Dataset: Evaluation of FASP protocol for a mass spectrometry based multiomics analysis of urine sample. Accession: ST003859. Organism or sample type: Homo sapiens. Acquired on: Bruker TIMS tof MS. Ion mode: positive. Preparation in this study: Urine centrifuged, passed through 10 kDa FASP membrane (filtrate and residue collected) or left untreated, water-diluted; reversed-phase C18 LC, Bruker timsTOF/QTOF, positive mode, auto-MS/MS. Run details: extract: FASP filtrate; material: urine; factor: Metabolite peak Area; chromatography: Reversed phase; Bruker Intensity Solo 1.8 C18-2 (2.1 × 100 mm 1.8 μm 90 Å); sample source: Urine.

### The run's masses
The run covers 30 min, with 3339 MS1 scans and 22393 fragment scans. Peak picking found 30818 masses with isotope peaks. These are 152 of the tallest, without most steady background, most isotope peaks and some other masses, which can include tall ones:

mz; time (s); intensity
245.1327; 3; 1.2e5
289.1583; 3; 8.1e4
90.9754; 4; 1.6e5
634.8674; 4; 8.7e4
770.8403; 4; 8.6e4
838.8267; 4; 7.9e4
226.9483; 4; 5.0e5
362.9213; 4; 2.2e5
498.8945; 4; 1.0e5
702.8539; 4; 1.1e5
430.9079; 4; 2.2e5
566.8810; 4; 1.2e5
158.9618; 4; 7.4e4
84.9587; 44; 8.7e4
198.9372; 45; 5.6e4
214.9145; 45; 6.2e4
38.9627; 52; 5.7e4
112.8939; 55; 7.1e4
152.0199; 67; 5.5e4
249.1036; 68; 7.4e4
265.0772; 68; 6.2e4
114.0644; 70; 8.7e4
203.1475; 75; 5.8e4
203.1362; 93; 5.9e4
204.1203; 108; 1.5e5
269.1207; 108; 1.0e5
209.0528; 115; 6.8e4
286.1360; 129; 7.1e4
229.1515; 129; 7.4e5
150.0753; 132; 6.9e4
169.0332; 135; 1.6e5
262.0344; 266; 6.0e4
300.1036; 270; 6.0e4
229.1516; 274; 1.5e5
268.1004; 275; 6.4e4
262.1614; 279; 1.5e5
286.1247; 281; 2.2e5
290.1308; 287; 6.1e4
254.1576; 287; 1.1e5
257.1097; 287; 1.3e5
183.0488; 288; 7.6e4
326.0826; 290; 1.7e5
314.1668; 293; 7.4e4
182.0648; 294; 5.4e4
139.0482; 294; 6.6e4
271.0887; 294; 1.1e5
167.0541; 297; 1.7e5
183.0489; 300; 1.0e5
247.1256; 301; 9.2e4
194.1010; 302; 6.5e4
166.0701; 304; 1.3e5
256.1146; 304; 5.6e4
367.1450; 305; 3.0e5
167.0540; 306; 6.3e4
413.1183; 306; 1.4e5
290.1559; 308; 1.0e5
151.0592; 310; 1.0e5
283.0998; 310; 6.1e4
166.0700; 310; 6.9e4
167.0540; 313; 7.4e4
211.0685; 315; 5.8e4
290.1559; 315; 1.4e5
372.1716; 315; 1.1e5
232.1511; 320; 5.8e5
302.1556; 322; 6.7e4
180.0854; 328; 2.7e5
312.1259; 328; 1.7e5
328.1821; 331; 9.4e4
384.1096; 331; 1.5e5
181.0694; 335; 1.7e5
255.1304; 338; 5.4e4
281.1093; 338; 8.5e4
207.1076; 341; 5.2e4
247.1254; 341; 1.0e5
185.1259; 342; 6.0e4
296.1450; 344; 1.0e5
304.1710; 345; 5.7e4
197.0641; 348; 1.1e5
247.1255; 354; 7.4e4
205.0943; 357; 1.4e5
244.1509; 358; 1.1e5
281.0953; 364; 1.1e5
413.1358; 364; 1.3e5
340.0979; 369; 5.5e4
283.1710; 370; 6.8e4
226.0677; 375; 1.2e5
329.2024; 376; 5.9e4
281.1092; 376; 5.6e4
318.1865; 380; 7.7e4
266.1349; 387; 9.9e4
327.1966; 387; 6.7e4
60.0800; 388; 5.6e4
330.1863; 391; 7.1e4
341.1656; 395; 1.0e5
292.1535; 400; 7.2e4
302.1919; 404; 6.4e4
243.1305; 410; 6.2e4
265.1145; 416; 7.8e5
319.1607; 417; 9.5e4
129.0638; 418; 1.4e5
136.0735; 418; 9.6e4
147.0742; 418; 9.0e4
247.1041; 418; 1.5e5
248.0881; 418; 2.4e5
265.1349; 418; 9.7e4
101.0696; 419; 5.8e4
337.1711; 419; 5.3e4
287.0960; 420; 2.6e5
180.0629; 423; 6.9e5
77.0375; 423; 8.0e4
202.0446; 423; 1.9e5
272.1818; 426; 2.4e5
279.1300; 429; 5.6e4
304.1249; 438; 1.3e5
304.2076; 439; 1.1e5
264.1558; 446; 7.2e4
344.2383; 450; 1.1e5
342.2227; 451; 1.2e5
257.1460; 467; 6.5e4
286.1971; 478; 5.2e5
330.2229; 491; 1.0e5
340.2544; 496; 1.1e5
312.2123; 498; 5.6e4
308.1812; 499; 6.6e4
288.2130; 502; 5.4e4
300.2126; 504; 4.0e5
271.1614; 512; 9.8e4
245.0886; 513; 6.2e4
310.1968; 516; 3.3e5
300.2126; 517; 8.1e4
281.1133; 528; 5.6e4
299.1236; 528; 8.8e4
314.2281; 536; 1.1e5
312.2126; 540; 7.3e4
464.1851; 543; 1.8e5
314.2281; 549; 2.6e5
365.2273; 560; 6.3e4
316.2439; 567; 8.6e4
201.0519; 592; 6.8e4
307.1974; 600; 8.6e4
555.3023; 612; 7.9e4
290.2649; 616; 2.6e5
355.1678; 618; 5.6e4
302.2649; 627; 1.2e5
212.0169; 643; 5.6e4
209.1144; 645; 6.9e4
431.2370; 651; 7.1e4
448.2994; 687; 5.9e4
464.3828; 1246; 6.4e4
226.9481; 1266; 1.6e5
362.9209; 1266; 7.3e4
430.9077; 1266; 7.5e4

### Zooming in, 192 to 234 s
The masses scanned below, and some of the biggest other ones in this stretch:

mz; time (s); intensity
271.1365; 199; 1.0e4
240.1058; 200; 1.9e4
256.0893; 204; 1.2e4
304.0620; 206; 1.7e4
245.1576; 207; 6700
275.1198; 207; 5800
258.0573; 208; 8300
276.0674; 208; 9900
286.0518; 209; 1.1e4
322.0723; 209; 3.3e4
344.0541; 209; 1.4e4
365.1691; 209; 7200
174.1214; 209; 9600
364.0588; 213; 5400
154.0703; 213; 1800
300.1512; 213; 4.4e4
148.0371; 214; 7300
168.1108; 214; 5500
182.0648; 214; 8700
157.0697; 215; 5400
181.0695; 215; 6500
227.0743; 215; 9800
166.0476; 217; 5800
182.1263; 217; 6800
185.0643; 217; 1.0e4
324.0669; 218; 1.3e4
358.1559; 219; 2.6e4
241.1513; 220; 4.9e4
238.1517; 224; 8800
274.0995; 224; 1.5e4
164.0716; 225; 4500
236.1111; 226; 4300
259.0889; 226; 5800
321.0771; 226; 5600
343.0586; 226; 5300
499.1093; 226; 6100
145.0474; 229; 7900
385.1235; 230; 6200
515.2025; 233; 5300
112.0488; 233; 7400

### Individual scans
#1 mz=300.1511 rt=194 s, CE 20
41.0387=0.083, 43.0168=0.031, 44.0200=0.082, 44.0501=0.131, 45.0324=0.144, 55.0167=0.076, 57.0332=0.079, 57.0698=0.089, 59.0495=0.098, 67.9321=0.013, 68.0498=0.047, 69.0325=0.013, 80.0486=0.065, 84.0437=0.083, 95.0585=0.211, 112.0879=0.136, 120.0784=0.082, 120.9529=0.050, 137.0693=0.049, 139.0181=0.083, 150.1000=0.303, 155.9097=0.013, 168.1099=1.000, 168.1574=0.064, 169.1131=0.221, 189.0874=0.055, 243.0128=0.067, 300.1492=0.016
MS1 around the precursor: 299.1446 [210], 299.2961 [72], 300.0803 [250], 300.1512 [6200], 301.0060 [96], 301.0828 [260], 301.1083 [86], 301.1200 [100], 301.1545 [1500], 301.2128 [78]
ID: C13H22N3O5+; most likely C13H21N3O5 as [M+H]+. No structure assigned.

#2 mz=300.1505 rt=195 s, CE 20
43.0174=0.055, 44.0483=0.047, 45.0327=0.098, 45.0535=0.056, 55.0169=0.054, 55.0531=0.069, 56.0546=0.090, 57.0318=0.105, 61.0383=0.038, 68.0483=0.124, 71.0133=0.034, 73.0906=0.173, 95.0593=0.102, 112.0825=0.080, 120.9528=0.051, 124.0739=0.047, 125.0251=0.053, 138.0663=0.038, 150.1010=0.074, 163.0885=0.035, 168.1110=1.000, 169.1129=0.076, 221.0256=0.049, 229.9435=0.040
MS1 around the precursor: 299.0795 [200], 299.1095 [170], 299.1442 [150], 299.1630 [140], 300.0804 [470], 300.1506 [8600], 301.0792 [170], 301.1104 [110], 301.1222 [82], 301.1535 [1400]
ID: C13H22N3O5+; most likely C13H21N3O5 as [M+H]+. No structure assigned. Estimated probability 0.79.
Chance of each structure for C13H21N3O5 [M+H]+: CCC(=O)NCCc1cn(C2OC(CO)C(O)C2O)cn1, p=0.41; something else, p=0.59
Peak assignments: 168.1110: C8H14N3O+; 150.1010: C8H12N3+; 124.0739: C7H10NO+; 95.0593: C5H7N2+; 68.0483: C4H6N+; 55.0531: C4H7+; 55.0169: C3H3O+; 45.0327: C2H5O+; 44.0483: C2H6N+; 43.0174: C2H3O+

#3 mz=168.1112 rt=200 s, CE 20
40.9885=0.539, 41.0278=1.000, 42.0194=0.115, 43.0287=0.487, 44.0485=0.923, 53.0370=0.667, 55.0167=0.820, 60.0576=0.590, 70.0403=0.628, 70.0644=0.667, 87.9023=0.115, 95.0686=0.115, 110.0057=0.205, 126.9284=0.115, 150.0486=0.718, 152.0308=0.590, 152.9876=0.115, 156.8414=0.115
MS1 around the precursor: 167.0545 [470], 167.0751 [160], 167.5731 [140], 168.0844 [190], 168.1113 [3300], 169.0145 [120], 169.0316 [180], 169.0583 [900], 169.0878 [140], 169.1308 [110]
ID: Elutes with scan 2, which has this ion among its fragments, so it may be a piece broken off in the ion source. Without that clue: Ion formula probably C8H14N3O+. This scan alone may not settle the call. Estimated probability 0.71.
Peak assignments: 70.0644: C4H8N+ (loss of C4H6N2O); 55.0167: C3H3O+; 53.0370: C4H5+; 44.0485: C2H6N+

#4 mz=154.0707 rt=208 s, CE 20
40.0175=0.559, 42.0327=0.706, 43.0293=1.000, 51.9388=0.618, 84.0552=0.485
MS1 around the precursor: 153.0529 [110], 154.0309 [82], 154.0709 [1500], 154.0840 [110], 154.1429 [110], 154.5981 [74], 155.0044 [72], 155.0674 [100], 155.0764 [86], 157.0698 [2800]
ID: Ion formula probably C5H8N5O+. Estimated probability 0.60.
Chance of each structure for C5H7N5O [M+H]+: Hydracarbazine, NNc1ccc(C(N)=O)nn1, p=0.32; something else, p=0.68
Peak assignments: 84.0552: C3H6N3+ (loss of C2H2N2O); 42.0327: C2H4N+; 40.0175: C2H2N+

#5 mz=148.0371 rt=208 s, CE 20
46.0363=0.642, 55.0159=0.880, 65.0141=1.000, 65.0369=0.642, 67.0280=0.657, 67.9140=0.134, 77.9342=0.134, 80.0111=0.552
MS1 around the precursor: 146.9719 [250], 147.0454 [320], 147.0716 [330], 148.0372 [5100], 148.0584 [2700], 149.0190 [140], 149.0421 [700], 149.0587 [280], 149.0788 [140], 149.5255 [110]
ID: Ion formula probably C8H6NO2+. This scan alone may not settle the call. Some main peaks are unassigned, so the spectrum may be mixed.

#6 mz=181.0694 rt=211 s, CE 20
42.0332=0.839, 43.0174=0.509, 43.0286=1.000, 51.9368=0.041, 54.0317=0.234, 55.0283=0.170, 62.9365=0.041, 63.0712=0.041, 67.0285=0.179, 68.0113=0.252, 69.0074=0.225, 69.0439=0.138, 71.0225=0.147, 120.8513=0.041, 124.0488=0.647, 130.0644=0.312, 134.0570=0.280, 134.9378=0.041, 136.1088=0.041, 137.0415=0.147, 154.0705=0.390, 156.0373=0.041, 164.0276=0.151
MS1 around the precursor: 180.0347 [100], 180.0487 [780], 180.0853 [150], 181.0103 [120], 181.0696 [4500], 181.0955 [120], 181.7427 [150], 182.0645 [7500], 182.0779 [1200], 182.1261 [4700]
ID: C7H9N4O2+; most likely C7H8N4O2 as [M+H]+. No structure assigned. Estimated probability 0.78.
Chance of each structure for C7H8N4O2 [M+H]+: Paraxanthine, Cn1c(O)nc2ncn(C)c2c1=O, p=0.18; Theophylline, Cn1c(=O)c2[nH]cnc2n(C)c1=O, p=0.06; something else, p=0.76
Peak assignments: 124.0488: C5H6N3O+ (loss of C2H3NO); 71.0225: C2H3N2O+; 69.0439: C3H5N2+; 69.0074: C2HN2O+; 67.0285: C3H3N2+; 55.0283: C2H3N2+; 54.0317: C3H4N+; 43.0174: C2H3O+; 42.0332: C2H4N+

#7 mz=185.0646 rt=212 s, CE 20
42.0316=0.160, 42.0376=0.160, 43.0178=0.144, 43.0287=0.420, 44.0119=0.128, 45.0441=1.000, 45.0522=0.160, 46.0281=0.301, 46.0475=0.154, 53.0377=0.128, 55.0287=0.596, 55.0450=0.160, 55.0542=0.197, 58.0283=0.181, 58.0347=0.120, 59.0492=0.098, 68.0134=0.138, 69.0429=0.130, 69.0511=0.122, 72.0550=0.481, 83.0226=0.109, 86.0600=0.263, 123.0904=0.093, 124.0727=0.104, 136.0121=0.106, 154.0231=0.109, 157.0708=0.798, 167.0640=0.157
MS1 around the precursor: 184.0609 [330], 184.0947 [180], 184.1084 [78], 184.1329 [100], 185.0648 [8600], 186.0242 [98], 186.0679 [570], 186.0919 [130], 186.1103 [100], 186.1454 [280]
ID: C6H9N4O3+; most likely C6H8N4O3 as [M+H]+. No structure assigned. This scan alone may not settle the call. Estimated probability 0.91.
Chance of each structure for C6H8N4O3 [M+H]+: N-(6-amino-3-methyl-2,4-dioxo-1H-pyrimidin-5-yl)formamide, Cn1c(=O)[nH]c(N)c(NC=O)c1=O, p=0.17; 2-hydroxy-1-methyl-2,3,7,9-tetrahydropurine-6,8-dione, CN1C(=O)c2[nH]c(=O)[nH]c2NC1O, p=0.05; something else, p=0.78
Peak assignments: 157.0708: C5H9N4O2+ (loss of CO); 154.0231: C5H4N3O3+ (loss of CH5N); 86.0600: C4H8NO+ (loss of C2HN3O2); 83.0226: C3H3N2O+; 69.0429: C3H5N2+; 68.0134: C3H2NO+; 59.0492: C3H7O+; 58.0283: C2H4NO+; 55.0542: C4H7+; 55.0287: C2H3N2+; 53.0377: C4H5+; 46.0281: CH4NO+; 44.0119: CH2NO+; 43.0178: C2H3O+

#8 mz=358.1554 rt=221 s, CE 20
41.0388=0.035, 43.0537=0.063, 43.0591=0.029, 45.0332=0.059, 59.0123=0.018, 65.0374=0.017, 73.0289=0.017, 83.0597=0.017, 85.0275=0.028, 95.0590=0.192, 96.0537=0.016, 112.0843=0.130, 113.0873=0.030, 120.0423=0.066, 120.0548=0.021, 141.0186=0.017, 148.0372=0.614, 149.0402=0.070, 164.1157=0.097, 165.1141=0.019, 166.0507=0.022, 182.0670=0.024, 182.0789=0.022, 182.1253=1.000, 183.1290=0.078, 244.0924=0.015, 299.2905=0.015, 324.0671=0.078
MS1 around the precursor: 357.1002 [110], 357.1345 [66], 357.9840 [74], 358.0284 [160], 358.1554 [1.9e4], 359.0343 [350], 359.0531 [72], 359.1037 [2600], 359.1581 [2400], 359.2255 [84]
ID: Mass differences fit C6H8O6 to 182.1253. By mass alone: 45.0332 C2H5O+, 43.0537 C3H7+.

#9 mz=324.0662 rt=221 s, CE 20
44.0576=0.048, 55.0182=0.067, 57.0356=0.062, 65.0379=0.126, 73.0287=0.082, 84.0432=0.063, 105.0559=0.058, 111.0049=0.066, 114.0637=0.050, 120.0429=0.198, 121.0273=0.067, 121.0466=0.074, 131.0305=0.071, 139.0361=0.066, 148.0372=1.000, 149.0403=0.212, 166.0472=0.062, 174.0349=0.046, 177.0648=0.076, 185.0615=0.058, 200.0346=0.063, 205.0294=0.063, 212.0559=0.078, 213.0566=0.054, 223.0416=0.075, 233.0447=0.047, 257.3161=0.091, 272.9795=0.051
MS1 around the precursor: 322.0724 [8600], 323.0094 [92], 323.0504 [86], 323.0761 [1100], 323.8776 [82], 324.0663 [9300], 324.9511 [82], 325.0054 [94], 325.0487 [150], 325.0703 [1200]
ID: Mass differences fit C6H8O6 to 148.0372. By mass alone: 73.0287 C3H5O2+, 55.0182 C3H3O+.

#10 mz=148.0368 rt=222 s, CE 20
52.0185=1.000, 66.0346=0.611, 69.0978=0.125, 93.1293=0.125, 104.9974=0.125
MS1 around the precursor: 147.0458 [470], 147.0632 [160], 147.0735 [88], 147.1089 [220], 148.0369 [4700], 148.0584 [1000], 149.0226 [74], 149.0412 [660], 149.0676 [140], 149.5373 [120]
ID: Ion formula probably C8H6NO2+. This scan alone may not settle the call. Estimated probability 0.86.
Chance of each structure for C8H5NO2 [M+H]+: Indole-5,6-quinone, O=C1C=c2cc[nH]c2=CC1=O, p=0.20; Isatin, O=C1C(O)=Nc2ccccc21, p=0.09; 7bH-oxireno[2,3-c][1,2]benzoxazine, c1ccc2c(c1)ON=C1OC12, p=0.07; something else, p=0.64
Peak assignments: 66.0346: C4H4N+ (loss of C4H2O2); 52.0185: C3H2N+ (loss of C5H4O2)

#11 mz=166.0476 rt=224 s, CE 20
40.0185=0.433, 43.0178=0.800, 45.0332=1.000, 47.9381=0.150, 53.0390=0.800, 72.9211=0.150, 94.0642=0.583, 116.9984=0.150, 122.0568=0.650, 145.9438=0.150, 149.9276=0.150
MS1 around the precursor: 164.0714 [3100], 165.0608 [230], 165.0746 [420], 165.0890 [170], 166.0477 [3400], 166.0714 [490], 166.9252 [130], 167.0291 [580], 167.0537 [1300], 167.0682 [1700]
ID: Mass differences fit CO2 to 122.0568. By mass alone: 53.0390 C4H5+, 45.0332 C2H5O+, 43.0178 C2H3O+, 40.0185 C2H2N+.

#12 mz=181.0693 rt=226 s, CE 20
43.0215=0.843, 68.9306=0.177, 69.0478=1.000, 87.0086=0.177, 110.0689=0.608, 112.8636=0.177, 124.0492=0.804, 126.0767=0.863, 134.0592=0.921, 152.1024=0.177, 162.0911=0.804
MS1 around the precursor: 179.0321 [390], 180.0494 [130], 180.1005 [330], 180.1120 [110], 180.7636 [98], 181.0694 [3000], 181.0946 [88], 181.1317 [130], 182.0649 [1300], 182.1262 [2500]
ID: Ion formula probably C7H9N4O2+. This scan alone may not settle the call. Some main peaks are unassigned, so the spectrum may be mixed.

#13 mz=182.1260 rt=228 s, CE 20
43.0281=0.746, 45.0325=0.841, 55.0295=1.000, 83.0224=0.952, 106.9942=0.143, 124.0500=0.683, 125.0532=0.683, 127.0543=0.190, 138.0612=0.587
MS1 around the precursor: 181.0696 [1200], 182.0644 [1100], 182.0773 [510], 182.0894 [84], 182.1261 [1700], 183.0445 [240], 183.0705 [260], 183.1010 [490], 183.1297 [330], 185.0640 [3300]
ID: By mass alone: 83.0224 C3H3N2O+, 45.0325 C2H5O+. Ranked ion formulas (unconfirmed): C9H16N3O+, score 0.31. The spectrum may be mixed.

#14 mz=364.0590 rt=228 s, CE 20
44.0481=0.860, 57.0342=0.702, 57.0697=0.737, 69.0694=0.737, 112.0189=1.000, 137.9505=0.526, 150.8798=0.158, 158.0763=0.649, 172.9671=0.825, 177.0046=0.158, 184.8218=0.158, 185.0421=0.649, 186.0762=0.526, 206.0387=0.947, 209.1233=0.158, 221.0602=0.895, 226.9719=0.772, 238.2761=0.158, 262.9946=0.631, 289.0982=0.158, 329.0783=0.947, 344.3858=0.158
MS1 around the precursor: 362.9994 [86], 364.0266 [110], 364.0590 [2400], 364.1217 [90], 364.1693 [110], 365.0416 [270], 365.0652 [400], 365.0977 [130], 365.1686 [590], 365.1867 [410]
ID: By mass alone: 69.0694 C5H9+, 57.0697 C4H9+, 57.0342 C3H5O+, 44.0481 C2H6N+.

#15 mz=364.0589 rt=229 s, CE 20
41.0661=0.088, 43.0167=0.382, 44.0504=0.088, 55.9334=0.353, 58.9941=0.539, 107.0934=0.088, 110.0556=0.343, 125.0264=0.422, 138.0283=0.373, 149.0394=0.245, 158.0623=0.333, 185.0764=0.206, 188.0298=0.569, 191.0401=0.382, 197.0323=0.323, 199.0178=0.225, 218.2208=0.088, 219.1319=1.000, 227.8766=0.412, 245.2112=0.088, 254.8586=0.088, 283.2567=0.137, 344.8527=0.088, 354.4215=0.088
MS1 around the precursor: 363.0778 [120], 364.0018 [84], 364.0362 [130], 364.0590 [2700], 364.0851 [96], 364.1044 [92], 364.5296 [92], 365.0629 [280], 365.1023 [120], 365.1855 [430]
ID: Mass differences fit C6H8O6 to 188.0298. By mass alone: 44.0504 C2H6N+, 43.0167 C2H3O+.

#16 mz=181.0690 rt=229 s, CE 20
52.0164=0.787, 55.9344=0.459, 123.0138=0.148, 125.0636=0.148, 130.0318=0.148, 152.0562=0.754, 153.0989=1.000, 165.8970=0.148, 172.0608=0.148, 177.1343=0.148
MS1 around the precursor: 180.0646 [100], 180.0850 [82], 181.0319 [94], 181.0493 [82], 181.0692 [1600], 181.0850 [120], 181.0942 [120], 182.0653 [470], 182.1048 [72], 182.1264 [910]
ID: Ion formula probably C7H9N4O2+. This scan alone may not settle the call. Some main peaks are unassigned, so the spectrum may be mixed.

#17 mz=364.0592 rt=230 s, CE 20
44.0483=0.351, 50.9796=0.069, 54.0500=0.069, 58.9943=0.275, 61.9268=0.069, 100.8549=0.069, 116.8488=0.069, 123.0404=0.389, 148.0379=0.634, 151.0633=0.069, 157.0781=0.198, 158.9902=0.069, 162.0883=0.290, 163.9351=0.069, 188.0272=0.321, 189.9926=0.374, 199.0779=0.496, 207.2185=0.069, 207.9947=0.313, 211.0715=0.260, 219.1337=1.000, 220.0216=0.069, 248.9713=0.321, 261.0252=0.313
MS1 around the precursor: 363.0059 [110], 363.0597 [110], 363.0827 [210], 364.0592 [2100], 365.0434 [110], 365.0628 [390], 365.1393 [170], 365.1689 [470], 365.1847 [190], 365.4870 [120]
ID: Mass differences fit C6H8O6 to 188.0272. By mass alone: 44.0483 C2H6N+.

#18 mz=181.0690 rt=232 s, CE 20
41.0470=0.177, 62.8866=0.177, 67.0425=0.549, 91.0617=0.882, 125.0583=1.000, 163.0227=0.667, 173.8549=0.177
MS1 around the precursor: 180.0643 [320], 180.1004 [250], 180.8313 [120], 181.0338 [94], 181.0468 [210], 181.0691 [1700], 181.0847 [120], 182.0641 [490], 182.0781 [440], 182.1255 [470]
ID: Ion formula probably C7H9N4O2+. This scan alone may not settle the call.

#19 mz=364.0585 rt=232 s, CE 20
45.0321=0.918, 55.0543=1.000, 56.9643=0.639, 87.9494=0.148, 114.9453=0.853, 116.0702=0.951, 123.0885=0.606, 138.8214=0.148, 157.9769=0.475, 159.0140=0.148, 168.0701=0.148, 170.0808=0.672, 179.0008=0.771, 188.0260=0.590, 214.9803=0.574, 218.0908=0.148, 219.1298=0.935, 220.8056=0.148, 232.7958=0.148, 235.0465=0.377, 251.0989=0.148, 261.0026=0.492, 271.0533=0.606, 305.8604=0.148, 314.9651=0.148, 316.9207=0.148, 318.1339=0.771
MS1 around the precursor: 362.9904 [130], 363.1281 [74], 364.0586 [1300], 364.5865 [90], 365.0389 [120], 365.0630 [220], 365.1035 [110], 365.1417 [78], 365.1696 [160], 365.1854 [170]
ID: Mass differences fit C6H8O6 to 188.0260. By mass alone: 116.0702 C5H10NO2+, 55.0543 C4H7+, 45.0321 C2H5O+.

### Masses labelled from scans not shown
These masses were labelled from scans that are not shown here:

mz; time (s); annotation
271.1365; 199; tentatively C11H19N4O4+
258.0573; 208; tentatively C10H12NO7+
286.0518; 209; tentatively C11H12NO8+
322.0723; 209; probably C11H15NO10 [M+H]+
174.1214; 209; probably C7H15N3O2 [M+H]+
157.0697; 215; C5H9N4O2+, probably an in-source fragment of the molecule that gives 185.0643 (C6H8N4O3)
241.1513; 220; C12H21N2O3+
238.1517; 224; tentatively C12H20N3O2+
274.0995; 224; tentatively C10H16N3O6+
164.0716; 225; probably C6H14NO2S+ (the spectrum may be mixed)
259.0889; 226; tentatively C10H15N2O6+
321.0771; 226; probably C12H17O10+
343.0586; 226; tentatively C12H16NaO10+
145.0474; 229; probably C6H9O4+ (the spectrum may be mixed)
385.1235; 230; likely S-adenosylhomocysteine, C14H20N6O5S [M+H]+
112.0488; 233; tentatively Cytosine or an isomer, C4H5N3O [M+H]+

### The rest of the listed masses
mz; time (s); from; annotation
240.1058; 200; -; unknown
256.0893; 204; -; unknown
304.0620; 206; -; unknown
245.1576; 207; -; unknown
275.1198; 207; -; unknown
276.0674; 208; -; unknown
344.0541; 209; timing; probably [M+Na]+ of the molecule that gives 322.0723 (C11H15NO10)
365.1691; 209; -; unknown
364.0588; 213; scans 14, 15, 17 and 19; unknown
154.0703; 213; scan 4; tentatively C5H8N5O+
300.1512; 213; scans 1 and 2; probably C13H21N3O5 [M+H]+
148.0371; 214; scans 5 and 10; tentatively C8H6NO2+ (the spectrum may be mixed)
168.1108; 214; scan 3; tentatively C8H14N3O+
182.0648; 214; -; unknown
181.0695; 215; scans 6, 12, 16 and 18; probably C7H8N4O2 [M+H]+
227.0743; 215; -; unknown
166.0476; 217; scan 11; unknown
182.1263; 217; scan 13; unknown
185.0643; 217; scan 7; probably C6H8N4O3 [M+H]+
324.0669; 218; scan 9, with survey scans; probably an isotope peak of 322.0723
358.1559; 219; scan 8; unknown
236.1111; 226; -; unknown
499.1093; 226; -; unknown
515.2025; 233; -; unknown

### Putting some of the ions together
- At 209 s, 2 masses probably come from one molecule, C11H15NO10: 322.0723 [M+H]+ and 344.0541 [M+Na]+.
- At 217 s, 2 masses probably come from one molecule, C6H8N4O3: 185.0643 [M+H]+ and 157.0697 fragment.